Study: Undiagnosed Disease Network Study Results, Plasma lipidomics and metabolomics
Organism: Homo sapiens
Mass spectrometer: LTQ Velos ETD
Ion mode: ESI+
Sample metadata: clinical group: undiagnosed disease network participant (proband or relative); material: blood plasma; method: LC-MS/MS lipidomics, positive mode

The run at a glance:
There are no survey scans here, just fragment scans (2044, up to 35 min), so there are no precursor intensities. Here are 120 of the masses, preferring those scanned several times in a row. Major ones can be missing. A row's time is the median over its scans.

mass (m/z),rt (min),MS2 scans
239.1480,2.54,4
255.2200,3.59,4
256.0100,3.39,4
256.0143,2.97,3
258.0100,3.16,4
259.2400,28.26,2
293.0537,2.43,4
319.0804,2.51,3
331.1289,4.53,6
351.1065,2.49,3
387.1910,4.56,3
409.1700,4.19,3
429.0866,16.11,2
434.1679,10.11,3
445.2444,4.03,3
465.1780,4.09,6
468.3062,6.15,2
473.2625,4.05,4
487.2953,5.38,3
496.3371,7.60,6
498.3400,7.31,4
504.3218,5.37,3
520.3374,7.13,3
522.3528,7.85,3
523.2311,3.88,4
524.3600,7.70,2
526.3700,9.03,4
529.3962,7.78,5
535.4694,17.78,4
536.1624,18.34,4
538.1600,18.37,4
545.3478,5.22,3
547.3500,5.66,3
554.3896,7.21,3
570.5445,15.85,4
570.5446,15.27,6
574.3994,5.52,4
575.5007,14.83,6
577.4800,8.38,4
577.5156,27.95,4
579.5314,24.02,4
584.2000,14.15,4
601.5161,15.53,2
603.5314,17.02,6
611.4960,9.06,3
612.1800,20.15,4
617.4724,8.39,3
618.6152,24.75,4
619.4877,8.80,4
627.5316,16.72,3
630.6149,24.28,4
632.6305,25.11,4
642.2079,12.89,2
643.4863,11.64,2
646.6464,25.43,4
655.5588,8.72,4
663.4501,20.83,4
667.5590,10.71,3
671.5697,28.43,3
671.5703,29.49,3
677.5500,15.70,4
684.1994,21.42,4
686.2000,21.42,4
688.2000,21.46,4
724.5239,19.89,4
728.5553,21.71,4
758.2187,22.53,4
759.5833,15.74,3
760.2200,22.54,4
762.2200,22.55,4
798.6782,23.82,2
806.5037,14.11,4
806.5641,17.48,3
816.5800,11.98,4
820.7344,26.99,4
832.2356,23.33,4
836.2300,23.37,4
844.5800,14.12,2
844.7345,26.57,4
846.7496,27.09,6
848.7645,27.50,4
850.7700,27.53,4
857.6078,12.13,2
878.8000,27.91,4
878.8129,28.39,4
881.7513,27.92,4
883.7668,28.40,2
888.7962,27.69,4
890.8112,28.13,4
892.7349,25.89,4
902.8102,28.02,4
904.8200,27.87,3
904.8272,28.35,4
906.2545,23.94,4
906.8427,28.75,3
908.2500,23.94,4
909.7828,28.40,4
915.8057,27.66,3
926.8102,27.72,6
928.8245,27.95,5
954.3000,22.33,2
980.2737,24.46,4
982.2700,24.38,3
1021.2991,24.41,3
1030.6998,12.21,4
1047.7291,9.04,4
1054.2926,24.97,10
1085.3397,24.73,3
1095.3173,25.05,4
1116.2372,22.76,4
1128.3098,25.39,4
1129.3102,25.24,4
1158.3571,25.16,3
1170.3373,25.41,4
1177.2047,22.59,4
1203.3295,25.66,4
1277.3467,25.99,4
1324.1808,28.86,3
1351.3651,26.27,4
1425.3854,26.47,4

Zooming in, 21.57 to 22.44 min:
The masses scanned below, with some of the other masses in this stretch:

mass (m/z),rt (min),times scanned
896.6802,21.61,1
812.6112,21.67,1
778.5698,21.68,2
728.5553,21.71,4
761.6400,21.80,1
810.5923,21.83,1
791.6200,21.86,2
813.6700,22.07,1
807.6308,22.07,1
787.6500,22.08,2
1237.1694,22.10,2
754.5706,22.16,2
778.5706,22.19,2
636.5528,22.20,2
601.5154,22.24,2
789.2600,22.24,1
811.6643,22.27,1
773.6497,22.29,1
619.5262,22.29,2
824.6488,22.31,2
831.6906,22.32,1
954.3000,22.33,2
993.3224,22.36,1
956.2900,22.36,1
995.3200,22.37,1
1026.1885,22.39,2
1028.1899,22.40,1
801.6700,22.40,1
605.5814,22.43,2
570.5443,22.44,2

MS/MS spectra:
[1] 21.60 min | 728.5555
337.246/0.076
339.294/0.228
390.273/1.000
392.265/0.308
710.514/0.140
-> Tentative composition C41H79NO7P+. A better scan would help confirm this.

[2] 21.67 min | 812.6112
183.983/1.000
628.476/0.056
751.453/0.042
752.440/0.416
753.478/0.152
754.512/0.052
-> Tentative composition C46H87NO8P+. A better scan would help confirm this. Much of the strong signal is not assigned to this ion.

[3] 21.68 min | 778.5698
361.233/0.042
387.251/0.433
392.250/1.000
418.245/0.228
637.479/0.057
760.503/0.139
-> Ion formula C45H81NO7P+; adduct and structure open. Confidence 0.94. Class: Glycerophospholipids. A better scan would help confirm this.
Fragment ions:
387.251 C24H35O4+

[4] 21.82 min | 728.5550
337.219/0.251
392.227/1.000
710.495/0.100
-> Ion formula C41H79NO7P+; adduct and structure open. A better scan would help confirm this.

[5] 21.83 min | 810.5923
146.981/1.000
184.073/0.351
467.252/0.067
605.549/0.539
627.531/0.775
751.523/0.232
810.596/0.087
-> Tentative composition C44H86NNaO8P+. A better scan would help confirm this. Confidence 0.90.
Fragment ions:
146.981 C2H5NaO4P+
467.252 C23H41NaO6P+
605.549 C39H73O4+
751.523 C41H77NaO8P+
810.596 C44H86NNaO8P+ precursor

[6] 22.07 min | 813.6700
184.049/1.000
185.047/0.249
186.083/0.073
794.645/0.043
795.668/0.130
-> Tentatively the lipid SM 42:3;O2 (C47H91N2O6P, [M+H]+). What was isolated is the M+2 isotope of that ion. Confidence 0.53.

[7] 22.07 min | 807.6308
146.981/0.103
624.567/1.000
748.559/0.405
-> Tentatively the lipid SM 40:2;O2 (C45H89N2O6P, [M+Na]+). Confidence 0.51.
Fragment ions:
146.981 C2H5NaO4P+
748.559 C42H80NNaO6P+

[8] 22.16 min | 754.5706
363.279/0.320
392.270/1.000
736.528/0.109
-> Tentative composition C43H81NO7P+. Confidence 0.78. Class: Glycerophospholipids. A better scan would help confirm this.

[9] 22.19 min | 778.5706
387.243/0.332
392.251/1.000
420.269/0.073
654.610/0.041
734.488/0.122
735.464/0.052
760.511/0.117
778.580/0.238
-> Ion formula C45H81NO7P+; adduct and structure open. A better scan would help confirm this.

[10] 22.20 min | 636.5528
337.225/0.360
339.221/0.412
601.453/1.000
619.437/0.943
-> Tentative composition C39H74NO5+. A better scan would help confirm this. Much of the strong signal is not assigned to this ion.

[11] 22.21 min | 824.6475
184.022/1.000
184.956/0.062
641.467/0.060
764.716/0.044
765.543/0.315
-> Tentative composition C48H91NO7P+. A better scan would help confirm this. Much of the strong signal is not assigned to this ion.

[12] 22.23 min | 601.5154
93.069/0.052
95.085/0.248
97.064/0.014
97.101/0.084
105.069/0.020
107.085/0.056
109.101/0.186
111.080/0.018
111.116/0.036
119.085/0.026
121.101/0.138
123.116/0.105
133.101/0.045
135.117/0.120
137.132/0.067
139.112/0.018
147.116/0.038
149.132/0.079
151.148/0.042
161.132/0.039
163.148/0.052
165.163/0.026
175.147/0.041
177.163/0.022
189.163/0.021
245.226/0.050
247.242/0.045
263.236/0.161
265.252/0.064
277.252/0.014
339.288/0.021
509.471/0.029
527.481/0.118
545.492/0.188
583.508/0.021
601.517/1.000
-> Tentative composition C39H69O4+. Confidence 0.85.
Fragment ions:
93.069 C7H9+
95.085 C7H11+
97.064 C6H9O+
97.101 C7H13+
105.069 C8H9+
107.085 C8H11+
109.101 C8H13+
111.080 C7H11O+
111.116 C8H15+
119.085 C9H11+
121.101 C9H13+
123.116 C9H15+
133.101 C10H13+
135.117 C10H15+
137.132 C10H17+
139.112 C9H15O+
147.116 C11H15+
149.132 C11H17+
151.148 C11H19+
161.132 C12H17+
163.148 C12H19+
165.163 C12H21+
175.147 C13H19+
177.163 C13H21+
189.163 C14H21+
245.226 C18H29+
247.242 C18H31+
263.236 C18H31O+
265.252 C18H33O+
277.252 C19H33O+
339.288 C21H39O3+
509.471 C36H61O+
527.481 C36H63O2+
545.492 C36H65O3+
583.508 C39H67O3+
601.517 C39H69O4+ precursor

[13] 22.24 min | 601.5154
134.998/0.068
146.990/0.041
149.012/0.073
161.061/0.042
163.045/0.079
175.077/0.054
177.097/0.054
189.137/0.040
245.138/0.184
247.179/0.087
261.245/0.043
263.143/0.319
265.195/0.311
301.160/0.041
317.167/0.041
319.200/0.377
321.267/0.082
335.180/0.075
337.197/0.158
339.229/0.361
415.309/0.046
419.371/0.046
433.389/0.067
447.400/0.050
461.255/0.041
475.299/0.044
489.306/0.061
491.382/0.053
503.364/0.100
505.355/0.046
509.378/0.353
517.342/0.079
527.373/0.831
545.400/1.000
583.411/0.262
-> Tentative composition C39H69O4+. A better scan would help confirm this. Much of the strong signal is not assigned to this ion.

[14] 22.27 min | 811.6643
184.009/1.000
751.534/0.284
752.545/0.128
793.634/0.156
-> Tentative composition C47H92N2O6P+. A better scan would help confirm this. Much of the strong signal is not assigned to this ion.

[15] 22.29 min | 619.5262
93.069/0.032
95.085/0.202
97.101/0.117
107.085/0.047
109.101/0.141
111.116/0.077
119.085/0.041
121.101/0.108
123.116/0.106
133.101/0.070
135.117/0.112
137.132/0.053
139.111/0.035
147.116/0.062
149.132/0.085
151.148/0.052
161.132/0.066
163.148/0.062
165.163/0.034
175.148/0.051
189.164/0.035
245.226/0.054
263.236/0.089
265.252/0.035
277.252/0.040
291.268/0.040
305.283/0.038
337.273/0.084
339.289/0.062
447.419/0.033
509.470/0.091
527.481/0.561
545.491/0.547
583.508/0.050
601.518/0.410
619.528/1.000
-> Ion C39H71O5+, likely [M+H]+ of C39H70O5; structure open. Confidence 0.85.
Fragment ions:
93.069 C7H9+
95.085 C7H11+
97.101 C7H13+
107.085 C8H11+
109.101 C8H13+
111.116 C8H15+
119.085 C9H11+
121.101 C9H13+
123.116 C9H15+
133.101 C10H13+
135.117 C10H15+
137.132 C10H17+
139.111 C9H15O+
147.116 C11H15+
149.132 C11H17+
151.148 C11H19+
161.132 C12H17+
163.148 C12H19+
165.163 C12H21+
175.148 C13H19+
189.164 C14H21+
245.226 C18H29+
263.236 C18H31O+
265.252 C18H33O+
277.252 C19H33O+
291.268 C20H35O+
305.283 C21H37O+
337.273 C21H37O3+
339.289 C21H39O3+
447.419 C30H55O2+
509.470 C36H61O+
527.481 C36H63O2+
545.491 C36H65O3+
583.508 C39H67O3+
601.518 C39H69O4+
619.528 C39H71O5+ precursor

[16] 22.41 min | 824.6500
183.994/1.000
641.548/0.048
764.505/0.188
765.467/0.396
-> Ion C48H91NO7P+, likely [M+H]+ of C48H90NO7P; structure open. Confidence 0.85. Class: Glycerophospholipids. A better scan would help confirm this.
Fragment ions:
641.548 C42H73O4+

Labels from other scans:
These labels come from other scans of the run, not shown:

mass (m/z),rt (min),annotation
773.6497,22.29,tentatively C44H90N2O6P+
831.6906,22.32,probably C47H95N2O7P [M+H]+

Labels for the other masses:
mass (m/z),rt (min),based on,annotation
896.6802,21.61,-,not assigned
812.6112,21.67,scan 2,tentatively C46H87NO8P+ (the spectrum may be mixed)
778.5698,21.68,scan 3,probably C45H81NO7P+
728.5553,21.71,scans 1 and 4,tentatively C41H79NO7P+
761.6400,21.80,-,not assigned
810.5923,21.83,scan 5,tentatively C44H86NNaO8P+
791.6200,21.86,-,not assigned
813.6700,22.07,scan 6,perhaps an isotope peak of C47H92N2O6P+
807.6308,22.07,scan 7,"tentatively SM 40:2;O2, C45H89N2O6P [M+Na]+"
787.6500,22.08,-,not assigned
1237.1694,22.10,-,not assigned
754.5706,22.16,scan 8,tentatively C43H81NO7P+
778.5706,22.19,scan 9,probably C45H81NO7P+
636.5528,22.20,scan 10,tentatively C39H74NO5+ (the spectrum may be mixed)
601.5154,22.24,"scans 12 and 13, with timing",probably [M+H-H2O]+ of the molecule that gives 619.5262 (C39H70O5)
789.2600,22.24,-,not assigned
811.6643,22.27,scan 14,tentatively C47H92N2O6P+ (the spectrum may be mixed)
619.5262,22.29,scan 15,probably C39H70O5 [M+H]+
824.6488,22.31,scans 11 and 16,probably C48H90NO7P [M+H]+
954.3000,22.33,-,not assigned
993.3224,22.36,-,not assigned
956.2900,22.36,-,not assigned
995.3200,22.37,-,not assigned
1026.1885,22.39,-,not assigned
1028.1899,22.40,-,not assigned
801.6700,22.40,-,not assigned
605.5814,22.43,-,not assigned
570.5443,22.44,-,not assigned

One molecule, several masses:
- At 22.29 min, 2 masses probably come from one molecule, C39H70O5: 619.5262 [M+H]+ and 601.5154 [M+H-H2O]+.